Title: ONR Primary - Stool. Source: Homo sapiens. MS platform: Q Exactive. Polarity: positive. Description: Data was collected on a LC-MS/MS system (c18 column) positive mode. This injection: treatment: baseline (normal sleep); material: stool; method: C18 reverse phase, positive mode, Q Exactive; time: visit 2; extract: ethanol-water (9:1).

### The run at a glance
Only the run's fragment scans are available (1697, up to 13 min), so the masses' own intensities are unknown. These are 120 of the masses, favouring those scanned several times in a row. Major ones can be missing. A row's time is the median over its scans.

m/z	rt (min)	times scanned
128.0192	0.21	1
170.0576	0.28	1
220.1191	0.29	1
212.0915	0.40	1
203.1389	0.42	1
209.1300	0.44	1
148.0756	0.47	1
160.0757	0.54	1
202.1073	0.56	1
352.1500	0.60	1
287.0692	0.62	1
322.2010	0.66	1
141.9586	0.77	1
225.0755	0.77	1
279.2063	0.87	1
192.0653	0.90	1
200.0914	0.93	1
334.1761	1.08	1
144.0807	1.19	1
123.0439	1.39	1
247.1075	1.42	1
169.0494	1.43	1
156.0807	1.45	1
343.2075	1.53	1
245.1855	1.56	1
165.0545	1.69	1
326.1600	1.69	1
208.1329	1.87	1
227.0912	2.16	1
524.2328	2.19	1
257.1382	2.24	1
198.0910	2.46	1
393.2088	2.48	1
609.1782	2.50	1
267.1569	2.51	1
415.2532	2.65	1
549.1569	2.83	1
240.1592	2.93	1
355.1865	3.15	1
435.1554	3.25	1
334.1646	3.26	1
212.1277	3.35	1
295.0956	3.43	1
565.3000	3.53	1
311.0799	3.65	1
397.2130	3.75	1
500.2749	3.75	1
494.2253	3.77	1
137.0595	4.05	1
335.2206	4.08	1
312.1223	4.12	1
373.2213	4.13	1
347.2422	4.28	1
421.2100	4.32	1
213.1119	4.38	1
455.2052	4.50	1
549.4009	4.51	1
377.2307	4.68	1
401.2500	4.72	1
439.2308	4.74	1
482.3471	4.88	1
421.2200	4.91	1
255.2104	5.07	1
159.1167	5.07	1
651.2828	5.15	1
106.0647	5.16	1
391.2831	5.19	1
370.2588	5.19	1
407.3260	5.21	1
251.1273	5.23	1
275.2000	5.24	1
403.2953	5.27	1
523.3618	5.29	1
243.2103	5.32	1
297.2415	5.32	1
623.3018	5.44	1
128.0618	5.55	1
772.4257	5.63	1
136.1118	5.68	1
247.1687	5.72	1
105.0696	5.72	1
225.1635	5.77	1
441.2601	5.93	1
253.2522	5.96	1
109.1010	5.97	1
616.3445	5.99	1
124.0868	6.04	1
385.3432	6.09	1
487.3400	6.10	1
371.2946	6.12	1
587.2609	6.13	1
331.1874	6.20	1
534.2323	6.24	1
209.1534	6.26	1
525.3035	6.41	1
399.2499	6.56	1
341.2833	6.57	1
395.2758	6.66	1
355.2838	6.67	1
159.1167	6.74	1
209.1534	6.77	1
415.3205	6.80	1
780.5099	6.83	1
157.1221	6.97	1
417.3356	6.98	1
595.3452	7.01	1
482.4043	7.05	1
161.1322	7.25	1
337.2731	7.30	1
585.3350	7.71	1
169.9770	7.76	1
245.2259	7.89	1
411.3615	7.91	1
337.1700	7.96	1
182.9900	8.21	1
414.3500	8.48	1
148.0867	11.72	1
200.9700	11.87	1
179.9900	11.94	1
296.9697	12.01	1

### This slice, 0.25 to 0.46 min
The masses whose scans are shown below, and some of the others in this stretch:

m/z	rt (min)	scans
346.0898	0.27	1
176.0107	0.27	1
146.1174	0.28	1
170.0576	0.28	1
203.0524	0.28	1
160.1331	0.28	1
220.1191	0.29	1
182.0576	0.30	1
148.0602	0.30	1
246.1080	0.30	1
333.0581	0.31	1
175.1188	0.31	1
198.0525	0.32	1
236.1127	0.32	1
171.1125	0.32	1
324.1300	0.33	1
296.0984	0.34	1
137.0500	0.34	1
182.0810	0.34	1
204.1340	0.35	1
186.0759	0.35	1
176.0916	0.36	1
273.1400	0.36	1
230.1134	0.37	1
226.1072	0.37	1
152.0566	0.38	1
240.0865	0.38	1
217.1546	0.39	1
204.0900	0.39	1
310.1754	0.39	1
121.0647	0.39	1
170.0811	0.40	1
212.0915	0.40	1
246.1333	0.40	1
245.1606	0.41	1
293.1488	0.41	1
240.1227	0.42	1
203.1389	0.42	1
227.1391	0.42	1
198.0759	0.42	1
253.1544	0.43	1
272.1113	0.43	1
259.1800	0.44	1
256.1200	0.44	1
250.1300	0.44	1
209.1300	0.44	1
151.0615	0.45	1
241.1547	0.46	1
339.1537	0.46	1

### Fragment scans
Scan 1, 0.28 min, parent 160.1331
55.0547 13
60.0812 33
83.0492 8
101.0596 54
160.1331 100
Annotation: Composition C8H18NO2+; not identified further.
Annotated peaks: 160.1331: C8H18NO2+ (precursor) | 101.0596: C5H9O2+ (loss of C3H9N) | 83.0492: C5H7O+ | 60.0812: C3H10N+ | 55.0547: C4H7+

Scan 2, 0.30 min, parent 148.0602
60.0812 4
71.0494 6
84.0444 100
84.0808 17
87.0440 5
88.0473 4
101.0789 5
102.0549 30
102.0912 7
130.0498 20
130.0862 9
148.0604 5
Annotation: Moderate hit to glutamic acid, NC(CCC(=O)O)C(=O)O; C5H9NO4 as [M+H]+. The formula is firmer than the structure. Compound class: Carboxylic acids and derivatives.
Annotated peaks: 148.0604: C5H10NO4+ (precursor) | 130.0498: C5H8NO3+ (loss of H2O) | 102.0549: C4H8NO2+ (loss of CH2O2) | 84.0444: C4H6NO+ (loss of CH2O2 + H2O)

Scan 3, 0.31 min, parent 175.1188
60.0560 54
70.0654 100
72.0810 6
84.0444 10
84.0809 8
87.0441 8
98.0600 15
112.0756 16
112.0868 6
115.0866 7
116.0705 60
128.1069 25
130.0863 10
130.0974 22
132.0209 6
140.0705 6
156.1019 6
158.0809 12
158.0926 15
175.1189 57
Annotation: Tentative: Arginine (C6H14N4O2, [M+H]+), N=C(N)NCCCC(N)C(=O)O, or a close isomer. (Carboxylic acids and derivatives).
Annotated peaks: 175.1189: C6H15N4O2+ (precursor) | 158.0926: C6H12N3O2+ (loss of NH3) | 130.0974: C5H12N3O+ (loss of CH3NO) | 116.0705: C5H10NO2+ (loss of CH5N3) | 115.0866: C5H11N2O+ (loss of CH4N2O) | 112.0868: C5H10N3+ (loss of CH5NO2) | 98.0600: C5H8NO+ (loss of CH7N3O) | 72.0810: C4H10N+ | 70.0654: C4H8N+

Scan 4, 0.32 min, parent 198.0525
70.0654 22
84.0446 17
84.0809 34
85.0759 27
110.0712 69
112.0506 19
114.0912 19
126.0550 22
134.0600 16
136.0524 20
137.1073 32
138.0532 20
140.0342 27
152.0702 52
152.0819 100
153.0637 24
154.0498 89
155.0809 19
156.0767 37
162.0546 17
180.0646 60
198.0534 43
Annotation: By mass alone: 154.0498 C7H8NO3+, 140.0342 C6H6NO3+, 126.0550 C6H8NO2+, 114.0912 C6H12NO+, 112.0506 C4H6N3O+, 110.0712 C5H8N3+, 84.0809 C5H10N+, 84.0446 C4H6NO+, 70.0654 C4H8N+. No confident formula. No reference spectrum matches.

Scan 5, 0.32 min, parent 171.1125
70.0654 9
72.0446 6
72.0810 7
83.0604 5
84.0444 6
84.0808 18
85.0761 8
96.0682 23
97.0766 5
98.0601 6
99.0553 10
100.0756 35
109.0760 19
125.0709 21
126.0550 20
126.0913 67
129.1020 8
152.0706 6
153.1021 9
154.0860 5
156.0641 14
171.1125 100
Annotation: Composition C8H15N2O2+; not identified further.
Annotated peaks: 171.1125: C8H15N2O2+ (precursor) | 154.0860: C8H12NO2+ (loss of NH3) | 153.1021: C8H13N2O+ (loss of H2O) | 129.1020: C6H13N2O+ (loss of C2H2O) | 126.0913: C7H12NO+ (loss of CH3NO) | 126.0550: C6H8NO2+ (loss of C2H7N) | 125.0709: C6H9N2O+ (loss of C2H6O) | 109.0760: C6H9N2+ (loss of C2H6O2) | 100.0756: C5H10NO+ (loss of C3H5NO) | 99.0553: C4H7N2O+ (loss of C4H8O) | 98.0601: C5H8NO+ (loss of C3H7NO) | 97.0766: C5H9N2+ (loss of C3H6O2) | 85.0761: C4H9N2+ (loss of C4H6O2) | 84.0808: C5H10N+ (loss of C3H5NO2) | 84.0444: C4H6NO+ (loss of C4H9NO) | 83.0604: C4H7N2+ (loss of C4H8O2) | 72.0810: C4H10N+ (loss of C4H5NO2) | 72.0446: C3H6NO+ (loss of C5H9NO) | 70.0654: C4H8N+

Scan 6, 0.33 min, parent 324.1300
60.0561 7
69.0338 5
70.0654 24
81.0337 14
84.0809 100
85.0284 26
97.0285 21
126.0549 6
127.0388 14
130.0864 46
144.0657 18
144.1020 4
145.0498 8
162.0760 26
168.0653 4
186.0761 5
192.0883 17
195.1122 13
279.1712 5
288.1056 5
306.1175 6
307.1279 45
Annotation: Best ion formula, uncertain: C12H22NO9+. This scan alone may not settle the call.
Annotated peaks: 306.1175: C12H20NO8+ (loss of H2O) | 186.0761: C8H12NO4+ | 168.0653: C8H10NO3+ | 162.0760: C6H12NO4+ | 145.0498: C6H9O4+ | 144.1020: C7H14NO2+ | 144.0657: C6H10NO3+ | 130.0864: C6H12NO2+ | 127.0388: C6H7O3+ | 126.0549: C6H8NO2+ | 97.0285: C5H5O2+ | 85.0284: C4H5O2+ | 84.0809: C5H10N+ | 81.0337: C5H5O+ | 70.0654: C4H8N+ | 69.0338: C4H5O+

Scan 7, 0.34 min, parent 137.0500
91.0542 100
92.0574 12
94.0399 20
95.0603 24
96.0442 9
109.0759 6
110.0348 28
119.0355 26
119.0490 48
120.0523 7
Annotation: No confident formula. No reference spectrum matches.

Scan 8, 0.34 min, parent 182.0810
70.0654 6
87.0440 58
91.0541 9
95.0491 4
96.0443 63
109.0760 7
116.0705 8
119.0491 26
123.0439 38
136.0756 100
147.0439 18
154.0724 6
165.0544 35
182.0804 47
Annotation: [M+H]+ of C9H11NO3. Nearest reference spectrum Tyrosine, NC(Cc1ccc(O)cc1)C(=O)O; the fit is partial, so an isomer is as likely. Belongs to Organic acids and derivatives / Carboxylic acids and derivatives.
Annotated peaks: 182.0804: C9H12NO3+ (precursor) | 165.0544: C9H9O3+ (loss of NH3) | 147.0439: C9H7O2+ (loss of H2O + NH3) | 136.0756: C8H10NO+ (loss of CH2O2) | 123.0439: C7H7O2+ (loss of C2H5NO) | 119.0491: C8H7O+ (loss of CH5NO2) | 95.0491: C6H7O+ (loss of C3H5NO2) | 91.0541: C7H7+ (loss of C2H5NO3)

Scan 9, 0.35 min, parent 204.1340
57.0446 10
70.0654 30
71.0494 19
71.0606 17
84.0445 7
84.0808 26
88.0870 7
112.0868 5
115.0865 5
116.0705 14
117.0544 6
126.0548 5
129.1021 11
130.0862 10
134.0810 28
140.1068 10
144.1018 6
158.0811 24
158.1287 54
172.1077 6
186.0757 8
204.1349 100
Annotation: Likely formula C8H17N3O3 ([M+H]+, ion C8H18N3O3+).
Chance of each structure for C8H17N3O3 [M+H]+: CN=C(NC)NCCCC(O)C(=O)O (in silico), p=19% | not listed, p=81%
Annotated peaks: 204.1349: C8H18N3O3+ (precursor) | 172.1077: C7H14N3O2+ (loss of CH4O) | 158.1287: C7H16N3O+ (loss of CH2O2) | 158.0811: C7H12NO3+ (loss of CH6N2) | 144.1018: C7H14NO2+ (loss of CH4N2O) | 134.0810: C5H12NO3+ (loss of C3H6N2) | 130.0862: C6H12NO2+ (loss of C2H6N2O) | 129.1021: C6H13N2O+ (loss of C2H5NO2) | 126.0548: C6H8NO2+ | 117.0544: C5H9O3+ (loss of C3H9N3) | 116.0705: C5H10NO2+ (loss of C3H8N2O) | 115.0865: C5H11N2O+ (loss of C3H7NO2) | 112.0868: C5H10N3+ (loss of C3H8O3) | 88.0870: C3H10N3+ | 84.0808: C5H10N+ | 84.0445: C4H6NO+ | 71.0606: C3H7N2+ | 71.0494: C4H7O+ | 70.0654: C4H8N+ | 57.0446: C2H5N2+

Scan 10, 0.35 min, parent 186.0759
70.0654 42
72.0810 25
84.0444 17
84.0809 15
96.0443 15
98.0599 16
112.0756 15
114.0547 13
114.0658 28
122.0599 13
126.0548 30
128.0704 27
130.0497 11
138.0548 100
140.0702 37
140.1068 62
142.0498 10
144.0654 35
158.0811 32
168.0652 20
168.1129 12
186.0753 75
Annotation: Composition C8H12NO4+; not identified further.
Annotated peaks: 186.0753: C8H12NO4+ (precursor) | 168.0652: C8H10NO3+ (loss of H2O) | 158.0811: C7H12NO3+ (loss of CO) | 144.0654: C6H10NO3+ (loss of C2H2O) | 142.0498: C6H8NO3+ (loss of C2H4O) | 140.0702: C7H10NO2+ (loss of CH2O2) | 138.0548: C7H8NO2+ (loss of CH4O2) | 130.0497: C5H8NO3+ (loss of C3H4O) | 128.0704: C6H10NO2+ (loss of C2H2O2) | 126.0548: C6H8NO2+ (loss of C2H4O2) | 122.0599: C7H8NO+ (loss of CH2O2 + H2O) | 114.0547: C5H8NO2+ (loss of C3H4O2) | 112.0756: C6H10NO+ (loss of C2H2O3) | 98.0599: C5H8NO+ (loss of C3H4O3) | 96.0443: C5H6NO+ (loss of C3H6O3) | 84.0809: C5H10N+ | 84.0444: C4H6NO+ | 72.0810: C4H10N+ | 70.0654: C4H8N+

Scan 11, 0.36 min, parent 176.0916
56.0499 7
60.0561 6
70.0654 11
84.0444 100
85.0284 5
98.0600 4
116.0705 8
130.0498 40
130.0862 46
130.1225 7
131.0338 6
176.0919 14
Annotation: Likely formula C7H13NO4 ([M+H]+, ion C7H14NO4+). Class: Carboxylic acids and derivatives.
Annotated peaks: 176.0919: C7H14NO4+ (precursor) | 131.0338: C5H7O4+ (loss of C2H7N) | 130.0862: C6H12NO2+ (loss of CH2O2) | 130.0498: C5H8NO3+ (loss of C2H6O) | 116.0705: C5H10NO2+ (loss of C2H4O2) | 98.0600: C5H8NO+ (loss of C2H6O3) | 85.0284: C4H5O2+ (loss of C3H9NO2) | 84.0444: C4H6NO+ (loss of C3H8O3) | 70.0654: C4H8N+ | 56.0499: C3H6N+

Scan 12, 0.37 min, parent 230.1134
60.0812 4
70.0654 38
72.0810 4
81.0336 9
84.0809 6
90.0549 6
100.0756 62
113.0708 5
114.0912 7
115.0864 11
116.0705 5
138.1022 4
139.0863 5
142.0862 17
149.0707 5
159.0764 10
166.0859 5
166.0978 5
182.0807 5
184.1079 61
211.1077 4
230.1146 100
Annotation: Composition C9H16N3O4+; not identified further.
Annotated peaks: 230.1146: C9H16N3O4+ (precursor) | 184.1079: C8H14N3O2+ (loss of CH2O2) | 166.0978: C8H12N3O+ (loss of CH2O2 + H2O) | 159.0764: C6H11N2O3+ (loss of C3H5NO) | 149.0707: C8H9N2O+ | 142.0862: C7H12NO2+ (loss of C2H4N2O2) | 139.0863: C7H11N2O+ (loss of C2H5NO3) | 138.1022: C7H12N3+ (loss of C2H4O4) | 116.0705: C5H10NO2+ | 115.0864: C5H11N2O+ | 114.0912: C6H12NO+ | 113.0708: C5H9N2O+ | 100.0756: C5H10NO+ | 90.0549: C3H8NO2+ | 84.0809: C5H10N+ | 81.0336: C5H5O+ | 72.0810: C4H10N+ | 70.0654: C4H8N+ | 60.0812: C3H10N+

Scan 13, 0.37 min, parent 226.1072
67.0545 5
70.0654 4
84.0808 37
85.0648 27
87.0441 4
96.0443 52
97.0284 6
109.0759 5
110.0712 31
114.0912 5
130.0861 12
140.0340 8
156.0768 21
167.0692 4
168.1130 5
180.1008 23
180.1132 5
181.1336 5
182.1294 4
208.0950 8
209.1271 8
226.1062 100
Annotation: Composition C11H16NO4+; not identified further.
Annotated peaks: 226.1062: C11H16NO4+ (precursor) | 140.0340: C6H6NO3+ (loss of C5H10O) | 130.0861: C6H12NO2+ (loss of C5H4O2) | 114.0912: C6H12NO+ | 97.0284: C5H5O2+ | 96.0443: C5H6NO+ | 87.0441: C4H7O2+ | 85.0648: C5H9O+ | 84.0808: C5H10N+ | 70.0654: C4H8N+ | 67.0545: C5H7+

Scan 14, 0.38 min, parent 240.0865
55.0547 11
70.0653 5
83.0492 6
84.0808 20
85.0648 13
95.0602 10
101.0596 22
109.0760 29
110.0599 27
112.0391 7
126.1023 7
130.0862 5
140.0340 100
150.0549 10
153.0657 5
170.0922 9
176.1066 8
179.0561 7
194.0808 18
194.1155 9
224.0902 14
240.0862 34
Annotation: Likely formula C11H13NO5 ([M+H]+, ion C11H14NO5+).
Annotated peaks: 240.0862: C11H14NO5+ (precursor) | 194.0808: C10H12NO3+ (loss of CH2O2) | 150.0549: C8H8NO2+ (loss of C3H6O3) | 140.0340: C6H6NO3+ | 112.0391: C5H6NO2+ | 110.0599: C6H8NO+ | 101.0596: C5H9O2+ | 85.0648: C5H9O+ | 84.0808: C5H10N+ | 83.0492: C5H7O+ | 70.0653: C4H8N+ | 55.0547: C4H7+

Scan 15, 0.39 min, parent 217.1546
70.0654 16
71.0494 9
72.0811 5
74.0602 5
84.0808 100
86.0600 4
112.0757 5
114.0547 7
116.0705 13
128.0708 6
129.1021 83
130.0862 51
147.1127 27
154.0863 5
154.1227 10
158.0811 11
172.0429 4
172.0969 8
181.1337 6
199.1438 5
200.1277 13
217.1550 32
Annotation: [M+H]+, C10H20N2O3, C(=O)(O)C(CCCCN)NC(=O)CCC, Lys-C4:0 [level 2] The isomer C4:0 N-Acyl Lysine (CCCC(=O)NCCCCC(N)C(=O)O) fits about as well.
Annotated peaks: 217.1550: C10H21N2O3+ (precursor) | 200.1277: C10H18NO3+ (loss of NH3) | 199.1438: C10H19N2O2+ (loss of H2O) | 181.1337: C10H17N2O+ (loss of 2 H2O) | 154.1227: C9H16NO+ (loss of CH5NO2) | 147.1127: C6H15N2O2+ (loss of C4H6O) | 130.0862: C6H12NO2+ (loss of C4H9NO) | 129.1021: C6H13N2O+ (loss of C4H8O2) | 116.0705: C5H10NO2+ | 112.0757: C6H10NO+ | 84.0808: C5H10N+ | 74.0602: C3H8NO+ | 72.0811: C4H10N+ | 71.0494: C4H7O+ | 70.0654: C4H8N+

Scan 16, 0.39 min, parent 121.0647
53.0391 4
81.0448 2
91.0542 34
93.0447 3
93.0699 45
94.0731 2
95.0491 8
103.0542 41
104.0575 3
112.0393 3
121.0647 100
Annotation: Composition C8H9O+; not identified further.
Annotated peaks: 121.0647: C8H9O+ (precursor) | 103.0542: C8H7+ (loss of H2O) | 95.0491: C6H7O+ (loss of C2H2) | 93.0699: C7H9+ (loss of CO) | 91.0542: C7H7+ (loss of CH2O) | 53.0391: C4H5+ (loss of C4H4O)

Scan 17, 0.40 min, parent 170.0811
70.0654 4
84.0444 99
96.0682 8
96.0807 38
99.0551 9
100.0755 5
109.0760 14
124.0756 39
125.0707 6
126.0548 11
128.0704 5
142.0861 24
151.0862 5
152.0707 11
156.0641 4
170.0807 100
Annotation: Composition C8H12NO3+; not identified further.
Annotated peaks: 170.0807: C8H12NO3+ (precursor) | 152.0707: C8H10NO2+ (loss of H2O) | 142.0861: C7H12NO2+ (loss of CO) | 128.0704: C6H10NO2+ (loss of C2H2O) | 126.0548: C6H8NO2+ (loss of C2H4O) | 124.0756: C7H10NO+ (loss of CH2O2) | 100.0755: C5H10NO+ (loss of C3H2O2) | 96.0807: C6H10N+ (loss of C2H2O3) | 84.0444: C4H6NO+ (loss of C4H6O2) | 70.0654: C4H8N+

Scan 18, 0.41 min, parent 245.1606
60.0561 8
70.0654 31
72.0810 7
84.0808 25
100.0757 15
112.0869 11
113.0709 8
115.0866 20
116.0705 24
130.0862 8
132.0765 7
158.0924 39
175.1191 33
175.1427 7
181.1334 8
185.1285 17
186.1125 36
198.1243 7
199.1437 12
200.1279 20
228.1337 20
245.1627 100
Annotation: Formula C10H20N4O3, ion [M+H]+. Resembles C4:0 N-Acyl Arginine (CCCC(=O)NC(CCCN=C(N)N)C(=O)O) but not peak for peak; possibly an isomer.
Annotated peaks: 245.1627: C10H21N4O3+ (precursor) | 228.1337: C10H18N3O3+ (loss of NH3) | 186.1125: C9H16NO3+ (loss of CH5N3) | 185.1285: C9H17N2O2+ (loss of CH4N2O) | 175.1191: C6H15N4O2+ (loss of C4H6O) | 158.0924: C6H12N3O2+ (loss of C4H9NO) | 116.0705: C5H10NO2+ | 115.0866: C5H11N2O+ | 113.0709: C5H9N2O+ | 112.0869: C5H10N3+ | 100.0757: C5H10NO+ | 72.0810: C4H10N+ | 70.0654: C4H8N+

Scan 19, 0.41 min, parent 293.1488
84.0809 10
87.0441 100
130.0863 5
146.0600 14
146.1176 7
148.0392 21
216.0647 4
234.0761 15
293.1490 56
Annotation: Likely formula C15H21N2O4 ([M]+, ion C15H21N2O4+).
Chance of each structure for C15H21N2O4 [M]+: C[N+](C)(C)CCOC(=O)CC1(O)C(=O)Nc2ccccc21 (in silico), p=23% | not listed, p=77%
Annotated peaks: 293.1490: C15H21N2O4+ (precursor) | 234.0761: C12H12NO4+ (loss of C3H9N) | 216.0647: C12H10NO3+ | 148.0392: C8H6NO2+ | 146.1176: C7H16NO2+ | 146.0600: C9H8NO+ | 130.0863: C6H12NO2+ | 87.0441: C4H7O2+ | 84.0809: C5H10N+

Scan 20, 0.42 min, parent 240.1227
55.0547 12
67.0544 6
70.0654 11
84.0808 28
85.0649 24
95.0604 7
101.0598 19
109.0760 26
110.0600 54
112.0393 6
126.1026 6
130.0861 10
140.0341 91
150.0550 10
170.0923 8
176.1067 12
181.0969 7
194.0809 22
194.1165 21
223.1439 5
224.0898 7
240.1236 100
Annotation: Composition C12H18NO4+; not identified further.
Annotated peaks: 240.1236: C12H18NO4+ (precursor) | 194.1165: C11H16NO2+ (loss of CH2O2) | 194.0809: C10H12NO3+ (loss of C2H6O) | 176.1067: C11H14NO+ (loss of CH2O2 + H2O) | 150.0550: C8H8NO2+ (loss of C4H10O2) | 140.0341: C6H6NO3+ | 130.0861: C6H12NO2+ | 112.0393: C5H6NO2+ | 110.0600: C6H8NO+ | 101.0598: C5H9O2+ | 85.0649: C5H9O+ | 84.0808: C5H10N+ | 70.0654: C4H8N+ | 67.0544: C5H7+ | 55.0547: C4H7+

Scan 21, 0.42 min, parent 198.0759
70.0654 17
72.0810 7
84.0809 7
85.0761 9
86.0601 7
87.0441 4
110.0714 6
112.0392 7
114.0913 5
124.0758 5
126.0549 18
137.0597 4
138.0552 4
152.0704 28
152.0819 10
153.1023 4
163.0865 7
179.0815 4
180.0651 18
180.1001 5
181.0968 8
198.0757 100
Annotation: Composition C9H12NO4+; not identified further.
Annotated peaks: 198.0757: C9H12NO4+ (precursor) | 180.0651: C9H10NO3+ (loss of H2O) | 152.0704: C8H10NO2+ (loss of CH2O2) | 138.0552: C7H8NO2+ (loss of C2H4O2) | 137.0597: C8H9O2+ (loss of CH3NO2) | 126.0549: C6H8NO2+ (loss of C3H4O2) | 124.0758: C7H10NO+ (loss of C2H2O3) | 114.0913: C6H12NO+ (loss of C3O3) | 112.0392: C5H6NO2+ (loss of C4H6O2) | 87.0441: C4H7O2+ | 86.0601: C4H8NO+ | 84.0809: C5H10N+ | 70.0654: C4H8N+

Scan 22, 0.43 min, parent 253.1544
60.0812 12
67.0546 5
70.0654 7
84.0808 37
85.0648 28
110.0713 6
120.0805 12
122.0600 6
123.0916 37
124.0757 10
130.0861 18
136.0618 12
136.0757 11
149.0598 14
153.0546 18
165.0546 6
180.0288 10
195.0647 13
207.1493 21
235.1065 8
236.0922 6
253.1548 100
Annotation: Composition C13H21N2O3+; not identified further.
Chance of each structure for C13H20N2O3 [M+H]+: NCCCCNC(Cc1ccc(O)cc1)C(=O)O, p=26% | not listed, p=74%
Annotated peaks: 253.1548: C13H21N2O3+ (precursor) | 207.1493: C12H19N2O+ (loss of CH2O2) | 165.0546: C9H9O3+ (loss of C4H12N2) | 153.0546: C8H9O3+ | 149.0598: C9H9O2+ | 136.0757: C8H10NO+ | 130.0861: C6H12NO2+ | 124.0757: C7H10NO+ | 123.0916: C7H11N2+ | 122.0600: C7H8NO+ | 120.0805: C8H10N+ | 85.0648: C5H9O+ | 84.0808: C5H10N+ | 70.0654: C4H8N+ | 67.0546: C5H7+ | 60.0812: C3H10N+

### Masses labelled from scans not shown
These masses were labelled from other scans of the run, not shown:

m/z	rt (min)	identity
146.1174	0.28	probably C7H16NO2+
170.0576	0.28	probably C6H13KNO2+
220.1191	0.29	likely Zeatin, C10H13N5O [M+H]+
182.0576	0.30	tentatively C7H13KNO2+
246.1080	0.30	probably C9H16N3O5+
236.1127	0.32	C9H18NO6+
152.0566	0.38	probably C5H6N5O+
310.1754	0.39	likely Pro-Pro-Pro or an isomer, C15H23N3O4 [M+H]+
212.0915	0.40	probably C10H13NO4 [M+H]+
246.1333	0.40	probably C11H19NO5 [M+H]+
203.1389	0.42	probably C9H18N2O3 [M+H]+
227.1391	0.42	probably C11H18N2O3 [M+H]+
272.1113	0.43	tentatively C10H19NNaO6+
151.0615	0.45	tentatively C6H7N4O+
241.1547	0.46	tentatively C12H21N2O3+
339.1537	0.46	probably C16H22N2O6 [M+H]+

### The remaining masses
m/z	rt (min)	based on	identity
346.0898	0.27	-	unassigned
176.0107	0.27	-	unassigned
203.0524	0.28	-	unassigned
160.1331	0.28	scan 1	C8H18NO2+
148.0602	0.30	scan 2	tentatively glutamic acid or an isomer, C5H9NO4 [M+H]+
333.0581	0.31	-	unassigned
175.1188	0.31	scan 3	tentatively Arginine or an isomer, C6H14N4O2 [M+H]+
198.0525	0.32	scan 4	unassigned
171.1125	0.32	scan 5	C8H15N2O2+
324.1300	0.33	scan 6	tentatively C12H22NO9+
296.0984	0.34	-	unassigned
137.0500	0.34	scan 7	unassigned
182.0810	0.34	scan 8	tentatively Tyrosine or an isomer, C9H11NO3 [M+H]+
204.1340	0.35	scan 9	probably C8H17N3O3 [M+H]+
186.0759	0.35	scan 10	C8H12NO4+
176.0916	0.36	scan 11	probably C7H13NO4 [M+H]+
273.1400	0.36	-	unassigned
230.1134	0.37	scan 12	C9H16N3O4+
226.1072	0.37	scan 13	C11H16NO4+
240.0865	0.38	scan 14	probably C11H13NO5 [M+H]+
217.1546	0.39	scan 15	putatively Lys-C4:0 or an isomer, C10H20N2O3 [M+H]+
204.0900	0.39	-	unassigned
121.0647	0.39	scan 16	C8H9O+
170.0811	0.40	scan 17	C8H12NO3+
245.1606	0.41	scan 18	tentatively C4:0 N-Acyl Arginine or an isomer, C10H20N4O3 [M+H]+
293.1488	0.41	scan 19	probably C15H21N2O4 [M]+
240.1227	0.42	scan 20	C12H18NO4+
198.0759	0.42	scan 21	C9H12NO4+
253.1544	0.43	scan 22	C13H21N2O3+
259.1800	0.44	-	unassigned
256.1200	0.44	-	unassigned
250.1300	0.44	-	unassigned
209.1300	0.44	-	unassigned